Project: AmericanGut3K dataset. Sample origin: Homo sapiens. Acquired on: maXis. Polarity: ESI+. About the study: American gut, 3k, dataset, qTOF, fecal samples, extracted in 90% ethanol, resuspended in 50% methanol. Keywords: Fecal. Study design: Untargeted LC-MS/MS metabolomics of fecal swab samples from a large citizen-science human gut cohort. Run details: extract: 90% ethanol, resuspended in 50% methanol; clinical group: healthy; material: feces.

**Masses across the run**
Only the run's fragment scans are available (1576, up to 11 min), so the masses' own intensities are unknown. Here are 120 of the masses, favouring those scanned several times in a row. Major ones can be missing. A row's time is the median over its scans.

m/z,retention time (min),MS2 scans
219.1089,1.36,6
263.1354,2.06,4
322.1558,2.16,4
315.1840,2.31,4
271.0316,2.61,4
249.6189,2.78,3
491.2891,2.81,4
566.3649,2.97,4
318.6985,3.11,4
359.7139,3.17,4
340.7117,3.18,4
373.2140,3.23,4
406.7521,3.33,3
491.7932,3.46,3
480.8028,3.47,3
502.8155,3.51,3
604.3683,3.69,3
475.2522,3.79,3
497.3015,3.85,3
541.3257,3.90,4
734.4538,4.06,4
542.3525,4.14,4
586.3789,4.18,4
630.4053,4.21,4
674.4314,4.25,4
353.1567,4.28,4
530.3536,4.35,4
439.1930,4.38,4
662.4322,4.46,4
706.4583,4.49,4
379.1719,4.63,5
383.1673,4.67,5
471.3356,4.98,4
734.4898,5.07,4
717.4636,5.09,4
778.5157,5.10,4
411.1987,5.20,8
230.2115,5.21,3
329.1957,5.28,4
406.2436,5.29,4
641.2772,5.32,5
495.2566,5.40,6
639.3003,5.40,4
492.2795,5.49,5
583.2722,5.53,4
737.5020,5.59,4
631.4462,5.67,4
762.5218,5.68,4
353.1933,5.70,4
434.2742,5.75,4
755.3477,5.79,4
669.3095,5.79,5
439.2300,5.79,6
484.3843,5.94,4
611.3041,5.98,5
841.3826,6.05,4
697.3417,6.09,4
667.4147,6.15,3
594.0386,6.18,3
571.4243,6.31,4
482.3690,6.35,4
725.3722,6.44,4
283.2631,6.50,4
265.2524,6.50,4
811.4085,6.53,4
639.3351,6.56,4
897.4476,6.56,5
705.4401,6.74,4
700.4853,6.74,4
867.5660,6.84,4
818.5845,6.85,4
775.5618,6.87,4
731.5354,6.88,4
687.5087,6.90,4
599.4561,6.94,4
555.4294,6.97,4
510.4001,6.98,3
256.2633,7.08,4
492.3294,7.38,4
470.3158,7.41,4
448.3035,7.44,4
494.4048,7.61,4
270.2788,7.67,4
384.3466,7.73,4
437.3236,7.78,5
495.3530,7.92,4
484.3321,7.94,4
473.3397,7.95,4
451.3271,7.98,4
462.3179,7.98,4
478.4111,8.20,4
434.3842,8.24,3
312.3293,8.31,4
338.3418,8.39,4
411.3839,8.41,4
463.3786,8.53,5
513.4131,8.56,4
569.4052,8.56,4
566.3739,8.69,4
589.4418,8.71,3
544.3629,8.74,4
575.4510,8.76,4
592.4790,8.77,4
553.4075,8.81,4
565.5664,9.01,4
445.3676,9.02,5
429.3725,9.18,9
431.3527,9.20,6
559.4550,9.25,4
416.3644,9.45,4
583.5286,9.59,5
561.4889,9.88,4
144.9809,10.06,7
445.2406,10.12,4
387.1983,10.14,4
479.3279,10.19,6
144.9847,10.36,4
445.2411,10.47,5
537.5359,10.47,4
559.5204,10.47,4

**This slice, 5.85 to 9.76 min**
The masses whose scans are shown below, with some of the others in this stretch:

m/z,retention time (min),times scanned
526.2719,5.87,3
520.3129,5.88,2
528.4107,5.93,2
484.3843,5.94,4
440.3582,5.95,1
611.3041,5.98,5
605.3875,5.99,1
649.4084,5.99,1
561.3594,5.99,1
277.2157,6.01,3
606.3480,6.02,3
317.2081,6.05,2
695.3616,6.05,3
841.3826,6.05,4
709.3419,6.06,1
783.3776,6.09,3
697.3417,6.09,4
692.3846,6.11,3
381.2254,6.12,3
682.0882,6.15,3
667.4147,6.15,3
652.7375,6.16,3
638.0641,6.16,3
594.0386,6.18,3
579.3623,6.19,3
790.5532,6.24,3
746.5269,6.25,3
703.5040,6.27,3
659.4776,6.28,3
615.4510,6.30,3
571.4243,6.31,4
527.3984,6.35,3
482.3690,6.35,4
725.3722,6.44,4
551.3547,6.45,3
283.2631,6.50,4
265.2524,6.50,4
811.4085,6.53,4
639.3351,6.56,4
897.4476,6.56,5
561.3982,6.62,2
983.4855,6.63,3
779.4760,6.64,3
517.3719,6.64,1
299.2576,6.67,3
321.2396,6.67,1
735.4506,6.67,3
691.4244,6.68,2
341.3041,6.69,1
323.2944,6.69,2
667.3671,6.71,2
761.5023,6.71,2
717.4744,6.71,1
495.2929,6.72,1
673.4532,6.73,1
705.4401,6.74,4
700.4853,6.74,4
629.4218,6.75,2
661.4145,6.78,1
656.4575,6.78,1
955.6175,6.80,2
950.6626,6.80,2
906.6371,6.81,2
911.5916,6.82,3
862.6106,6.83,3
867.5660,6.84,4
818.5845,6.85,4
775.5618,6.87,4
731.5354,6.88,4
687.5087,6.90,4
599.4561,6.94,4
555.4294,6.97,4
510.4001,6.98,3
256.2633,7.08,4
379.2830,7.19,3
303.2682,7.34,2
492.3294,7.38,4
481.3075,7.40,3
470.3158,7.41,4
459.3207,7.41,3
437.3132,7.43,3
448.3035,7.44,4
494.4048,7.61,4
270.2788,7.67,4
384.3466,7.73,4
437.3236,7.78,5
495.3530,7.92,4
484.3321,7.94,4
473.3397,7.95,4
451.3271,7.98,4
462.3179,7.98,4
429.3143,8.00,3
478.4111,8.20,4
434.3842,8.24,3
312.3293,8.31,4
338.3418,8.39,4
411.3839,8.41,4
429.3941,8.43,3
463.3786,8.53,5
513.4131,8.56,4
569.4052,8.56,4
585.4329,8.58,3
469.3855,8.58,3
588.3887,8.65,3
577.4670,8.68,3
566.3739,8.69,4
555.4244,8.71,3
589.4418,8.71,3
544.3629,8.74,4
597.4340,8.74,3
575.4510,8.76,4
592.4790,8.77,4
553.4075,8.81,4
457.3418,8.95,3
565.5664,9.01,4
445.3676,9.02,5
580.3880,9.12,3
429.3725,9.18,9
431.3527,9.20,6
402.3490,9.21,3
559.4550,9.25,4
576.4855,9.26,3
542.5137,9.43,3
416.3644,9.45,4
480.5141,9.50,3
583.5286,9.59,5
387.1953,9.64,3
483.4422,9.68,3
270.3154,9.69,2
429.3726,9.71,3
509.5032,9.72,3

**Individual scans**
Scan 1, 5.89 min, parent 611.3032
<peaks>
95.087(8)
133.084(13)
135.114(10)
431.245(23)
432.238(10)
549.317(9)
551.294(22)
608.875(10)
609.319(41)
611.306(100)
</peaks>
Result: Ion formula probably C29H48NaO12+. This scan alone may not settle the call.

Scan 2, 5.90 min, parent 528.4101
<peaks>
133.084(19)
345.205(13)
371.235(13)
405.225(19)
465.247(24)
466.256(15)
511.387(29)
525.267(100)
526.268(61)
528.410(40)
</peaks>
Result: Ion formula probably C26H58NO9+. This scan alone may not settle the call. Much of the strong signal is not assigned to this ion.

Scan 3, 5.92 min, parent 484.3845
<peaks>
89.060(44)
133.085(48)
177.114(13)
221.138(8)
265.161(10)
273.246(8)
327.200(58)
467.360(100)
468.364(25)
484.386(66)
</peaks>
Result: Tentatively CCCCCCCCCCOCCOCCOCCOCCOCCOCCOCCO or a related isomer (C24H50O8, [M+NH4]+).
Fragment ions: 89.060 = C4H9O2+ | 221.138 = C10H21O5+ | 327.200 = C14H31O8+ | 467.360 = C24H51O8+ (NH3 lost) | 484.386 = C24H54NO8+ (precursor)

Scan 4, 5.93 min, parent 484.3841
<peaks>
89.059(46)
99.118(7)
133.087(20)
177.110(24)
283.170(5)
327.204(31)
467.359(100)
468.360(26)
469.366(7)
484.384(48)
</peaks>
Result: Ion formula probably C24H54NO8+. This scan alone may not settle the call.
Candidates for C24H50O8 [M+NH4]+, with the chance of each: CCCCCCCCCCOCCOCCOCCOCCOCCOCCOCCO: 0.24 | none of these: 0.76
Fragment ions: 89.059 = C4H9O2+ | 99.118 = C7H15+ | 467.359 = C24H51O8+ (NH3 lost) | 484.384 = C24H54NO8+ (precursor)

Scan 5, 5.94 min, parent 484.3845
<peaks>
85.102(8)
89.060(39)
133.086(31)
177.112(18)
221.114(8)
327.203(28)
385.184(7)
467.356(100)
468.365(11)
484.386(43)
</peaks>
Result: Ion formula probably C24H54NO8+. This scan alone may not settle the call.
Candidates for C24H50O8 [M+NH4]+, with the chance of each: CCCCCCCCCCOCCOCCOCCOCCOCCOCCOCCO: 0.24 | none of these: 0.76
Fragment ions: 85.102 = C6H13+ | 89.060 = C4H9O2+ | 467.356 = C24H51O8+ (NH3 lost) | 484.386 = C24H54NO8+ (precursor)

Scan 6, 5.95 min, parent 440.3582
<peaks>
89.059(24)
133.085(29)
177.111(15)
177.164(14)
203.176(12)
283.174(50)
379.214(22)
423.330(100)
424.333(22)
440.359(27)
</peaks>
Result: Tentatively CCCCCCCCCCOCCOCCOCCOCCOCCOCCO or a related isomer (C22H46O7, [M+NH4]+).
Fragment ions: 89.059 = C4H9O2+ | 177.164 = C13H21+ | 283.174 = C12H27O7+ | 423.330 = C22H47O7+ (NH3 lost) | 440.359 = C22H50NO7+ (precursor)

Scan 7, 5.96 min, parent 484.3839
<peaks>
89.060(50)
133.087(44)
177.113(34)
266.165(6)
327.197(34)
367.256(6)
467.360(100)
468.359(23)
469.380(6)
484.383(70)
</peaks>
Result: Ion formula probably C24H54NO8+. This scan alone may not settle the call.
Candidates for C24H50O8 [M+NH4]+, with the chance of each: CCCCCCCCCCOCCOCCOCCOCCOCCOCCOCCO: 0.24 | none of these: 0.76
Fragment ions: 89.060 = C4H9O2+ | 467.360 = C24H51O8+ (NH3 lost) | 484.383 = C24H54NO8+ (precursor)

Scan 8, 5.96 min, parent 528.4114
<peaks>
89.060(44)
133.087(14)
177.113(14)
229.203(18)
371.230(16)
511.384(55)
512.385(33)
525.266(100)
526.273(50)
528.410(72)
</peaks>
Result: Likely formula C26H54O9 ([M+NH4]+, ion C26H58NO9+).

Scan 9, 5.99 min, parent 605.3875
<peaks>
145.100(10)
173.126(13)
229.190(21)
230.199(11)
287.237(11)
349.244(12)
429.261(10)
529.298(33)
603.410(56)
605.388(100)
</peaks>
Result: Ion formula probably C29H58NaO11+. This ion alone may not settle the call.

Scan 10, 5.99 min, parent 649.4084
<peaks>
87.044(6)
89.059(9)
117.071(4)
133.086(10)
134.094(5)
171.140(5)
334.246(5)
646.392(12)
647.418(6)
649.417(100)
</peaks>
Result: Fragments with one fitting formula: 89.059 C4H9O2+, 87.044 C4H7O2+.

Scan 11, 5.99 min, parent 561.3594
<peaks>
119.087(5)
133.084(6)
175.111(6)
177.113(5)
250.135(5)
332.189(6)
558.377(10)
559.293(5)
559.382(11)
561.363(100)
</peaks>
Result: Ion formula probably C27H54NaO10+. This ion alone may not settle the call.

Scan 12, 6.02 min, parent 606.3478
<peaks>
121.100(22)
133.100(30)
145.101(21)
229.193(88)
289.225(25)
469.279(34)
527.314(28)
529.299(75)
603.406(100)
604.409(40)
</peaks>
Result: The ion is C29H52NO12+. This scan alone may not settle the call.
Fragment ions: 145.101 = C11H13+ | 229.193 = C17H25+ | 469.279 = C25H41O8+ | 529.299 = C27H45O10+ (C2H7NO2 lost)

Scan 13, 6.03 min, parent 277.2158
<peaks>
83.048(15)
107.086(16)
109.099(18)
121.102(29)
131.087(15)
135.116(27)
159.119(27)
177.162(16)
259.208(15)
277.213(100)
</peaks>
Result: Fragments with one fitting formula: 135.116 C10H15+, 121.102 C9H13+.

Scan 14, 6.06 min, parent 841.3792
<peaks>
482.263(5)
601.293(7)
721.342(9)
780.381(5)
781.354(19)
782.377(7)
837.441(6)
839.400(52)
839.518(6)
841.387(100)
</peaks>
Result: Ion formula probably C41H54N8NaO10+. This scan alone may not settle the call.

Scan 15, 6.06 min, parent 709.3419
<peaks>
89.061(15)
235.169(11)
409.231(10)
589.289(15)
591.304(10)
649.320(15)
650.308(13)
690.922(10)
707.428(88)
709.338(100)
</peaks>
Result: Ion formula probably C34H54NaO14+. This scan alone may not settle the call.

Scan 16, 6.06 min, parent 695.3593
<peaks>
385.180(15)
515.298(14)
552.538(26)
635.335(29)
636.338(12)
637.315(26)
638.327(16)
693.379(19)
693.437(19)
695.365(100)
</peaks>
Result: Ion formula probably C36H55O13+. This scan alone may not settle the call.

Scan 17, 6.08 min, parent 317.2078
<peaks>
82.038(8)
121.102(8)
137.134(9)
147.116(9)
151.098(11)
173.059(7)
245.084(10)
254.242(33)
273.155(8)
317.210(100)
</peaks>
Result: Ion formula probably C18H30NaO3+. This ion alone may not settle the call.

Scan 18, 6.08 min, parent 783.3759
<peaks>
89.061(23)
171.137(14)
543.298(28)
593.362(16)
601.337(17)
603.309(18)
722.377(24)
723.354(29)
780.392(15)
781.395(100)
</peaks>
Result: Precursor loses C2H4O2 to 723.354, C6H12O6 to 603.309.

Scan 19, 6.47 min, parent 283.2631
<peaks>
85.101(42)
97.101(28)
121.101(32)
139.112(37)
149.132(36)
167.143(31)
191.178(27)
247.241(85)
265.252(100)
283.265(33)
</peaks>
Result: The ion is C18H35O2+.
Fragment ions: 85.101 = C6H13+ | 97.101 = C7H13+ | 121.101 = C9H13+ | 139.112 = C9H15O+ | 149.132 = C11H17+ | 167.143 = C11H19O+ | 247.241 = C18H31+ (2 H2O lost) | 265.252 = C18H33O+ (H2O lost) | 283.265 = C18H35O2+ (precursor)

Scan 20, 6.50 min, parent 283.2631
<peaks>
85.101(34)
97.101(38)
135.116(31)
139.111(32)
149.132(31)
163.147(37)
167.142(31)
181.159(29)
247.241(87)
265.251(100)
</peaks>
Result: The ion is C18H35O2+.
Fragment ions: 85.101 = C6H13+ | 97.101 = C7H13+ | 135.116 = C10H15+ | 139.111 = C9H15O+ | 149.132 = C11H17+ | 167.142 = C11H19O+ | 181.159 = C12H21O+ | 247.241 = C18H31+ (2 H2O lost) | 265.251 = C18H33O+ (H2O lost)

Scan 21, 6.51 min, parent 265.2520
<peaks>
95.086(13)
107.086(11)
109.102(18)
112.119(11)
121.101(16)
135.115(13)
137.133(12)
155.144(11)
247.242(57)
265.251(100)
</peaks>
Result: The ion is C18H33O+.
Fragment ions: 95.086 = C7H11+ | 107.086 = C8H11+ | 109.102 = C8H13+ | 121.101 = C9H13+ | 137.133 = C10H17+ | 155.144 = C10H19O+ | 247.242 = C18H31+ (H2O lost) | 265.251 = C18H33O+ (precursor)

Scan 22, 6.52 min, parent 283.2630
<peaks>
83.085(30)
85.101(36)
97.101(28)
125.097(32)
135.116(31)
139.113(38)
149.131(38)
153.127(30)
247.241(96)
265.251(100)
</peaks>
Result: The ion is C18H35O2+.
Fragment ions: 83.085 = C6H11+ | 85.101 = C6H13+ | 97.101 = C7H13+ | 125.097 = C8H13O+ | 135.116 = C10H15+ | 149.131 = C11H17+ | 153.127 = C10H17O+ | 247.241 = C18H31+ (2 H2O lost) | 265.251 = C18H33O+ (H2O lost)

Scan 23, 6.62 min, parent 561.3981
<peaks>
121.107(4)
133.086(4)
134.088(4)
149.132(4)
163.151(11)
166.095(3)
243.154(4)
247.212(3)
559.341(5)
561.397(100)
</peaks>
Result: Ion formula probably C28H58NaO9+. This scan alone may not settle the call.

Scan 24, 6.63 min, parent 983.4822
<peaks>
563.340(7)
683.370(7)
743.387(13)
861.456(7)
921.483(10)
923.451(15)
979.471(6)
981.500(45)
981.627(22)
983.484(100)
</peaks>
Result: Ion formula probably C47H76NaO20+.

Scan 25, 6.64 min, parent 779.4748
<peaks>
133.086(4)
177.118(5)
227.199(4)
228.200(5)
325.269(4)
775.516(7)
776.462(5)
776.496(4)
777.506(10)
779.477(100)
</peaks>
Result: No annotation.

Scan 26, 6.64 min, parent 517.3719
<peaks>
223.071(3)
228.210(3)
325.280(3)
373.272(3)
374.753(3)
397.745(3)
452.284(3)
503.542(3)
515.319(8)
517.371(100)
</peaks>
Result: Ion formula probably C28H53O8+. This scan alone may not settle the call.

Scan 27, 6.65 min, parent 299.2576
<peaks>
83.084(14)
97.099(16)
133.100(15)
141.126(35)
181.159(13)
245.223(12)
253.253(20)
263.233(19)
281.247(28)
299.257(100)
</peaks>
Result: The ion is C18H35O3+. This scan alone may not settle the call.

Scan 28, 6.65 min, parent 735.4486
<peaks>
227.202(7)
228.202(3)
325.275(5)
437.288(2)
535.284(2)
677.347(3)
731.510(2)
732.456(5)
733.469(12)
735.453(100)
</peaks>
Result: Ion formula probably C35H68NaO14+. This ion alone may not settle the call.

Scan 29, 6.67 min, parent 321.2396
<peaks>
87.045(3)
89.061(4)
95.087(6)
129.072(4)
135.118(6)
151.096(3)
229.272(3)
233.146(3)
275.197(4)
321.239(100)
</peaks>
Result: Ion formula probably C18H34NaO3+. This scan alone may not settle the call.

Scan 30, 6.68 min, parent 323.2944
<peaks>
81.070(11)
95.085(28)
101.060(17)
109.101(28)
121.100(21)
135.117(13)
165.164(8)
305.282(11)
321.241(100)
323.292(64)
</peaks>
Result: Ion formula probably C21H39O2+.
Candidates for C21H38O2 [M+H]+, with the chance of each: 2-hydroxycyclohenicos-11-en-1-one, O=C1CCCCCCCCCC=CCCCCCCCCC1O: 0.07 | 21-hydroxycyclohenicos-10-en-1-one, O=C1CCCCCCCCC=CCCCCCCCCCC1O: 0.05 | 20-hydroxy-3-methylcycloicos-10-en-1-one, CC1CCCCCCC=CCCCCCCCCC(O)C(=O)C1: 0.04 | none of these: 0.84
Fragment ions: 81.070 = C6H9+ | 95.085 = C7H11+ | 101.060 = C5H9O2+ | 109.101 = C8H13+ | 121.100 = C9H13+ | 135.117 = C10H15+ | 165.164 = C12H21+ | 305.282 = C21H37O+ (H2O lost) | 323.292 = C21H39O2+ (precursor)

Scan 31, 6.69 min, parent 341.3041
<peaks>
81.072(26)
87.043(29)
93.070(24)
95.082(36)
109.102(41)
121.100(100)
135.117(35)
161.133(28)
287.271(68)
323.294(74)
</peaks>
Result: The ion is C21H41O3+. This scan alone may not settle the call.
Fragment ions: 87.043 = C4H7O2+ | 93.070 = C7H9+ | 121.100 = C9H13+ | 135.117 = C10H15+ | 161.133 = C12H17+ | 287.271 = C21H35+ (3 H2O lost) | 323.294 = C21H39O2+ (H2O lost)

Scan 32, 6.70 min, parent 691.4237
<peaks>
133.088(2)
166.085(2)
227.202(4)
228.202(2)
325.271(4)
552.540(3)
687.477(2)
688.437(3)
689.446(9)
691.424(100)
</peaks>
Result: Ion formula probably C33H64NaO13+. This ion alone may not settle the call.

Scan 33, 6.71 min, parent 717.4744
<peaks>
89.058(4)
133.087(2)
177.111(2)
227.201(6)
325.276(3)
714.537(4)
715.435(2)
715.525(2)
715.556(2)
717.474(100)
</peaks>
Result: Ion formula probably C38H69O12+. This scan alone may not settle the call.

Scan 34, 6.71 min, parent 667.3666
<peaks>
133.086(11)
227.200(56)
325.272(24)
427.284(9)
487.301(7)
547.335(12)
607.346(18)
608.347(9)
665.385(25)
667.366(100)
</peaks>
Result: Precursor loses C2H4O2 to 607.346, C6H12O6 to 487.301.

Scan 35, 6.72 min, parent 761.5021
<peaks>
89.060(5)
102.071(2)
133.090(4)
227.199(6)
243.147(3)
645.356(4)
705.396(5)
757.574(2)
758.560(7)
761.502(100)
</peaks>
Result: Ion formula probably C40H73O13+. This scan alone may not settle the call.

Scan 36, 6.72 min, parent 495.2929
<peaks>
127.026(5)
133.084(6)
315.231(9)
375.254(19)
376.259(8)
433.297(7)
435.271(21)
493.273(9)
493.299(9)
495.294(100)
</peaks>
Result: Ion formula probably C25H44NaO8+. This scan alone may not settle the call.

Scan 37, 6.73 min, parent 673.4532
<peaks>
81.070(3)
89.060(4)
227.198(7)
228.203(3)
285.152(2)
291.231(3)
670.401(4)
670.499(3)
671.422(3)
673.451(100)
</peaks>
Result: Ion formula probably C36H65O11+. This scan alone may not settle the call.

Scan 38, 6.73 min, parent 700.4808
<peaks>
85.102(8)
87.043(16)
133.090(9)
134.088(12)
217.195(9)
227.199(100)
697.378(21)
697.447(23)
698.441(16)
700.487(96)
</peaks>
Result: Tentatively CCCCCCCCCCCC(=O)OCCOCCOCCOCCOCCOCCOCCOCCOCCOCCOC(C)=O or a related isomer (C34H66O13, [M+NH4]+). This scan alone may not settle the call.
Fragment ions: 217.195 = C16H25+ | 227.199 = C14H27O2+ | 700.487 = C34H70NO13+ (precursor)

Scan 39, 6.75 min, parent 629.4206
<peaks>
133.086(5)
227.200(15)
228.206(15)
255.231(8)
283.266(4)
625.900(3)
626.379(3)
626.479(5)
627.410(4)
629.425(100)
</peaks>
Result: Unknown.

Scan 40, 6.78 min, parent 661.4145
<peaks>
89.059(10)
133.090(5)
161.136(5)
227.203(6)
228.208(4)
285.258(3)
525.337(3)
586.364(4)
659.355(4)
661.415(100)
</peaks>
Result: Ion formula probably C34H61O12+. This scan alone may not settle the call.

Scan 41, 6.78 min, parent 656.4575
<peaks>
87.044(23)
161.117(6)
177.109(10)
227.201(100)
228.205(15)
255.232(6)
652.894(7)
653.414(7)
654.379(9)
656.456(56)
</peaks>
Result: Ion formula probably C32H66NO12+. This scan alone may not settle the call.
Fragment ions: 87.044 = C4H7O2+ | 161.117 = C8H17O3+ | 227.201 = C14H27O2+ | 255.232 = C16H31O2+ | 656.456 = C32H66NO12+ (precursor)

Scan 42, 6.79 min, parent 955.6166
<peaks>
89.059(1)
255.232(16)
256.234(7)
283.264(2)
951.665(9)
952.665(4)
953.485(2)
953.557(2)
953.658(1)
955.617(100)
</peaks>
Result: The ion is C46H92NaO18+. This ion alone may not settle the call.

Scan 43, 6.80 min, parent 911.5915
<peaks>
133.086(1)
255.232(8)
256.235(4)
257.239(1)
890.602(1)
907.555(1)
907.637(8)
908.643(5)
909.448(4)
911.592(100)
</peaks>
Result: Ion formula probably C44H88NaO17+.

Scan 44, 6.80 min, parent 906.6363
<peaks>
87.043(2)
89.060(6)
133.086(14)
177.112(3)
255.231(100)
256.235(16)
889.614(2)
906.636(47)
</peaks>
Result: [M+NH4]+ of C44H88O17; probably CCCCCCCCCCCCCC(=O)OCCOCCOCCOCCOCCOCCOCCOCCOCCOCCOCCOCCOCCOCCOCCO or a near isomer.
Fragment ions: 89.060 = C4H9O2+ | 255.231 = C16H31O2+ | 906.636 = C44H92NO17+ (precursor)

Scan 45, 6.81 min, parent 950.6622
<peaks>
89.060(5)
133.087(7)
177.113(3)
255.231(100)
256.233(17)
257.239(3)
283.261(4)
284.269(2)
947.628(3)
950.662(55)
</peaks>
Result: [M+NH4]+ of C46H92O18; probably CCCCCCCCCCCCCC(=O)OCCOCCOCCOCCOCCOCCOCCOCCOCCOCCOCCOCCOCCOCCOCCOCCO or a near isomer.
Fragment ions: 89.060 = C4H9O2+ | 255.231 = C16H31O2+ | 283.261 = C18H35O2+ | 950.662 = C46H96NO18+ (precursor)

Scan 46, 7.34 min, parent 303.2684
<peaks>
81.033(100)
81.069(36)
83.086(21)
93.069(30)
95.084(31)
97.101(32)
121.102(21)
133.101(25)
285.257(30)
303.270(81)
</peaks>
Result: The ion is C21H35O+.
Fragment ions: 81.033 = C5H5O+ | 81.069 = C6H9+ | 83.086 = C6H11+ | 93.069 = C7H9+ | 97.101 = C7H13+ | 285.257 = C21H33+ (H2O lost) | 303.270 = C21H35O+ (precursor)

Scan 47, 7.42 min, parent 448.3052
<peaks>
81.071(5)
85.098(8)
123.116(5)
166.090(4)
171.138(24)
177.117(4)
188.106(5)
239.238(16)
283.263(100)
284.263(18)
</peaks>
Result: The ion is C26H42NO5+.
Fragment ions: 123.116 = C9H15+ | 171.138 = C10H19O2+ | 188.106 = C12H14NO+ | 283.263 = C18H35O2+

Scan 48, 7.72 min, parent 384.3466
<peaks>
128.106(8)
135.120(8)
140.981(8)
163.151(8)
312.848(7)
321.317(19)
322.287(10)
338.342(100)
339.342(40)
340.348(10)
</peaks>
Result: The ion is C23H46NO3+.
Candidates for C23H45NO3 [M+H]+, with the chance of each: 2-amino-8-oxotricosanoic acid, CCCCCCCCCCCCCCCC(=O)CCCCCC(N)C(=O)O: 0.10 | none of these: 0.90
Fragment ions: 128.106 = C7H14NO+ | 338.342 = C22H44NO+ (CH2O2 lost)

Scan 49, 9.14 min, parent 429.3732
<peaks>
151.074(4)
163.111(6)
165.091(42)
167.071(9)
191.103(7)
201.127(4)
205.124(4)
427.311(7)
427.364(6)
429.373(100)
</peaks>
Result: The ion is C29H49O2+.
Fragment ions: 151.074 = C9H11O2+ | 163.111 = C11H15O+ | 165.091 = C10H13O2+ | 201.127 = C14H17O+ | 429.373 = C29H49O2+ (precursor)

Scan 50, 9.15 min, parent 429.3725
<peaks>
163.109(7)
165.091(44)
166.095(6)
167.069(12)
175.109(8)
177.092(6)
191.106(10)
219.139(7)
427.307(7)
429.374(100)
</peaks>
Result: The ion is C29H49O2+.
Fragment ions: 165.091 = C10H13O2+ | 191.106 = C12H15O2+ | 429.374 = C29H49O2+ (precursor)

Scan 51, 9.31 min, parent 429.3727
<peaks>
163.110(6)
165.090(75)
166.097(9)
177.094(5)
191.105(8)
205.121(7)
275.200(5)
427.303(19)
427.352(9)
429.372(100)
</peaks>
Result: The ion is C29H49O2+.
Fragment ions: 165.090 = C10H13O2+ | 191.105 = C12H15O2+ | 205.121 = C13H17O2+ | 275.200 = C18H27O2+ | 429.372 = C29H49O2+ (precursor)

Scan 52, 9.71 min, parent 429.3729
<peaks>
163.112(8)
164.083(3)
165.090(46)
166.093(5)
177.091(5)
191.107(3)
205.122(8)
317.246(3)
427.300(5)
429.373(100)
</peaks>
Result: The ion is C29H49O2+.
Fragment ions: 163.112 = C11H15O+ | 165.090 = C10H13O2+ | 177.091 = C11H13O2+ | 191.107 = C12H15O2+ | 205.122 = C13H17O2+ | 317.246 = C21H33O2+ | 429.373 = C29H49O2+ (precursor)

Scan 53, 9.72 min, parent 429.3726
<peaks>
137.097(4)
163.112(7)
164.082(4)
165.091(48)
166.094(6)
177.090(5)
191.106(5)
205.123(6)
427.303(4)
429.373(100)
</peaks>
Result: The ion is C29H49O2+.
Fragment ions: 163.112 = C11H15O+ | 165.091 = C10H13O2+ | 177.090 = C11H13O2+ | 191.106 = C12H15O2+ | 205.123 = C13H17O2+ | 429.373 = C29H49O2+ (precursor)

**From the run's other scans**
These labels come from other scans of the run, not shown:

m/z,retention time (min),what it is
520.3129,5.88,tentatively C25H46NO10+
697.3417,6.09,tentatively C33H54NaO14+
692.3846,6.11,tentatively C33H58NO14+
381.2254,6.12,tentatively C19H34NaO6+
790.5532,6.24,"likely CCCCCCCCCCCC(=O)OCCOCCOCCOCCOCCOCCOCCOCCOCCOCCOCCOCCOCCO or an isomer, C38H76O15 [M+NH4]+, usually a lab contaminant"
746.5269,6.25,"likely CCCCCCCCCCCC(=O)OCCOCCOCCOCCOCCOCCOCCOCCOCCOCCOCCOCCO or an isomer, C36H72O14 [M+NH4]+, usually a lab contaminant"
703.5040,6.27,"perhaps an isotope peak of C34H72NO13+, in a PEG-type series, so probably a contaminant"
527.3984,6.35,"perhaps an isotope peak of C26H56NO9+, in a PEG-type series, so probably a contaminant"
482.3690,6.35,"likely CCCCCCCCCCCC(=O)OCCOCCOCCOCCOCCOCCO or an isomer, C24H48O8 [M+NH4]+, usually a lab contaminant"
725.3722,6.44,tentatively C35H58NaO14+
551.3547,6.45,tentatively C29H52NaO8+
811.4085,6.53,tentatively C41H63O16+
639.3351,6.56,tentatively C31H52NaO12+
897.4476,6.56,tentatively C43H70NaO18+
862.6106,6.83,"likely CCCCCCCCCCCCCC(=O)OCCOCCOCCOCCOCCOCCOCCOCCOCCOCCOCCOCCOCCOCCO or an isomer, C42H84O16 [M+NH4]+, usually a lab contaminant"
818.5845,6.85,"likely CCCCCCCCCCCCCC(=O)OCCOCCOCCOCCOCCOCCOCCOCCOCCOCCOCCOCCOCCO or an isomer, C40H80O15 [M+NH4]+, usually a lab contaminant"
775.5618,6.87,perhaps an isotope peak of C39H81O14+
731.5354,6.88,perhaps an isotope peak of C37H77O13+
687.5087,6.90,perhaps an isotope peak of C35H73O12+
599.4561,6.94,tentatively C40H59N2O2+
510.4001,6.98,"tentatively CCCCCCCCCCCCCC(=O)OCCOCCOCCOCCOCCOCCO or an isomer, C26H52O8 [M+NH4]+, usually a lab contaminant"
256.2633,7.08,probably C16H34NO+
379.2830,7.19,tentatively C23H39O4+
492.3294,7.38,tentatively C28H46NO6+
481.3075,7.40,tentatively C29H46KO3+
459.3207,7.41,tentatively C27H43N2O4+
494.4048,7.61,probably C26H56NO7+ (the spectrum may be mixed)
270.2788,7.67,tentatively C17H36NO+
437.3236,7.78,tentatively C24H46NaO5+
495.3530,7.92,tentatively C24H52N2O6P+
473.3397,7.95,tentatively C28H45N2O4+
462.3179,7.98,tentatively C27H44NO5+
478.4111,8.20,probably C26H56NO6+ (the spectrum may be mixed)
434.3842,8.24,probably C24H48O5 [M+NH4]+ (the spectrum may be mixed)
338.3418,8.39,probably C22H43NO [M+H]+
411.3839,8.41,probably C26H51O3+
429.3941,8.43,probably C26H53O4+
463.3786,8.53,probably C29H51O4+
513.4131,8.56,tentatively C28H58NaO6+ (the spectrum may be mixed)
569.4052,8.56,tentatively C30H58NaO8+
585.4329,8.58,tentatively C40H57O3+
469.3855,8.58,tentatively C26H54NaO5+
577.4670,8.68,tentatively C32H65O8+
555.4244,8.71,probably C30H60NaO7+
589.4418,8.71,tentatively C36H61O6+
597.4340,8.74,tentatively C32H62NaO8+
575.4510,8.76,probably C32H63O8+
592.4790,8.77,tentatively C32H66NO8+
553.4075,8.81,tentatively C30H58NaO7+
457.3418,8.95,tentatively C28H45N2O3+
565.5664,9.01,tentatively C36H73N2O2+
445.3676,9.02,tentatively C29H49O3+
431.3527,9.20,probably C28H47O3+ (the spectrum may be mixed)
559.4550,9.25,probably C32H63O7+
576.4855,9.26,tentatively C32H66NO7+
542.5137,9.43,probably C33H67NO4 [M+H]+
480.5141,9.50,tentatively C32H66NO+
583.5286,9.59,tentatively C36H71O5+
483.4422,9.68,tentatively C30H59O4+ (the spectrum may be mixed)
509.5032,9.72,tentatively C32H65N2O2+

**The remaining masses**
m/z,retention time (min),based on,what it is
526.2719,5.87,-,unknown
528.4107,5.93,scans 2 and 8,probably C26H54O9 [M+NH4]+
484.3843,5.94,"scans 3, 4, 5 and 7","tentatively CCCCCCCCCCOCCOCCOCCOCCOCCOCCOCCO or an isomer, C24H50O8 [M+NH4]+, usually a lab contaminant"
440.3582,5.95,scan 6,"tentatively CCCCCCCCCCOCCOCCOCCOCCOCCOCCO or an isomer, C22H46O7 [M+NH4]+, usually a lab contaminant"
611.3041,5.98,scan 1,tentatively C29H48NaO12+
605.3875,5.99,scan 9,tentatively C29H58NaO11+
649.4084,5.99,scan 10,unknown
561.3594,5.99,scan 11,tentatively C27H54NaO10+
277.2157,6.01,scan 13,unknown
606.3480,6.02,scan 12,probably C29H52NO12+
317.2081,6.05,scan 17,tentatively C18H30NaO3+
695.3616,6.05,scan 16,tentatively C36H55O13+
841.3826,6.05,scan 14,tentatively C41H54N8NaO10+
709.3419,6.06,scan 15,tentatively C34H54NaO14+
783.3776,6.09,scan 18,unknown
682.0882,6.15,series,"likely an ethoxylated polymer, in a series with steps of C2H4O"
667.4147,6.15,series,"likely an ethoxylated polymer, in a series with steps of C2H4O"
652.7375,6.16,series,"likely an ethoxylated polymer, in a series with steps of C2H4O"
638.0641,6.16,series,"likely an ethoxylated polymer, in a series with steps of C2H4O"
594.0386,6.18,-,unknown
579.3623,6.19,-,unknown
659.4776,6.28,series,"likely an ethoxylated polymer, in a series with steps of C2H4O"
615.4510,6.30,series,"likely an ethoxylated polymer, in a series with steps of C2H4O"
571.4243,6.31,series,"likely an ethoxylated polymer, in a series with steps of C2H4O"
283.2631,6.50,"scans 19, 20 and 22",C18H35O2+
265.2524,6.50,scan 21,C18H33O+
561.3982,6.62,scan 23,"tentatively C28H58NaO9+, in a PEG-type series, so probably a contaminant"
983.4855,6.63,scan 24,tentatively C47H76NaO20+
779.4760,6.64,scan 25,unknown
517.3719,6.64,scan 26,"tentatively C28H53O8+, in a PEG-type series, so probably a contaminant"
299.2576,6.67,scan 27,probably C18H35O3+
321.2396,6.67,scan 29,tentatively C18H34NaO3+
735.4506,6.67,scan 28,tentatively C35H68NaO14+
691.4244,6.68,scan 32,tentatively C33H64NaO13+
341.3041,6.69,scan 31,probably C21H41O3+
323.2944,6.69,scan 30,tentatively C21H39O2+
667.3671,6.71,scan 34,unknown
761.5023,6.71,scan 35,tentatively C40H73O13+
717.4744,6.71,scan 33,tentatively C38H69O12+
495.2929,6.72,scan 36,tentatively C25H44NaO8+
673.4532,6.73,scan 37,tentatively C36H65O11+
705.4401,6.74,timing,"probably [M+Na]+ of the molecule that gives 700.4853 (C34H66O13), usually a lab contaminant"
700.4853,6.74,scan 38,"tentatively CCCCCCCCCCCC(=O)OCCOCCOCCOCCOCCOCCOCCOCCOCCOCCOC(C)=O or an isomer, C34H66O13 [M+NH4]+, usually a lab contaminant"
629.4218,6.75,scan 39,unknown
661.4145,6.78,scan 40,tentatively C34H61O12+
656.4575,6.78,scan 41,tentatively C32H66NO12+
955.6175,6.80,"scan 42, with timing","probably [M+Na]+ of the molecule that gives 950.6626 (C46H92O18), usually a lab contaminant"
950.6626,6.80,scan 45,"likely CCCCCCCCCCCCCC(=O)OCCOCCOCCOCCOCCOCCOCCOCCOCCOCCOCCOCCOCCOCCOCCOCCO or an isomer, C46H92O18 [M+NH4]+, usually a lab contaminant"
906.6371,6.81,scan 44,"likely CCCCCCCCCCCCCC(=O)OCCOCCOCCOCCOCCOCCOCCOCCOCCOCCOCCOCCOCCOCCOCCO or an isomer, C44H88O17 [M+NH4]+, usually a lab contaminant"
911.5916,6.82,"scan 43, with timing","probably [M+Na]+ of the molecule that gives 906.6371 (C44H88O17), usually a lab contaminant"
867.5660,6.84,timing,"probably [M+Na]+ of the molecule that gives 862.6106 (C42H84O16), usually a lab contaminant"
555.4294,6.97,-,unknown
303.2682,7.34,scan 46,C21H35O+
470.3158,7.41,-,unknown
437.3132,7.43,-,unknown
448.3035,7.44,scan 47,C26H42NO5+
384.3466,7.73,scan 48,C23H46NO3+
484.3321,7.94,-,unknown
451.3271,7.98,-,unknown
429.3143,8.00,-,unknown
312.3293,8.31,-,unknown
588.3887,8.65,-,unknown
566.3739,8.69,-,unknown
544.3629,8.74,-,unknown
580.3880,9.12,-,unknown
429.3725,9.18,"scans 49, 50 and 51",C29H49O2+
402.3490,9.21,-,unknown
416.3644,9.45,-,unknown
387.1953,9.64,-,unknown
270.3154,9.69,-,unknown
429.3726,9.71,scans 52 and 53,C29H49O2+

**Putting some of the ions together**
- At 6.74 min, 2 masses probably come from one molecule, tentatively CCCCCCCCCCCC(=O)OCCOCCOCCOCCOCCOCCOCCOCCOCCOCCOC(C)=O or an isomer (C34H66O13), usually a lab contaminant: 700.4853 [M+NH4]+ and 705.4401 [M+Na]+.
- At 6.80 min, 2 masses probably come from one molecule, likely CCCCCCCCCCCCCC(=O)OCCOCCOCCOCCOCCOCCOCCOCCOCCOCCOCCOCCOCCOCCOCCOCCO or an isomer (C46H92O18), usually a lab contaminant: 950.6626 [M+NH4]+ and 955.6175 [M+Na]+.
- At 6.81 min, 2 masses probably come from one molecule, likely CCCCCCCCCCCCCC(=O)OCCOCCOCCOCCOCCOCCOCCOCCOCCOCCOCCOCCOCCOCCOCCO or an isomer (C44H88O17), usually a lab contaminant: 906.6371 [M+NH4]+ and 911.5916 [M+Na]+.
- At 6.83 min, 2 masses probably come from one molecule, likely CCCCCCCCCCCCCC(=O)OCCOCCOCCOCCOCCOCCOCCOCCOCCOCCOCCOCCOCCOCCO or an isomer (C42H84O16), usually a lab contaminant: 862.6106 [M+NH4]+ and 867.5660 [M+Na]+.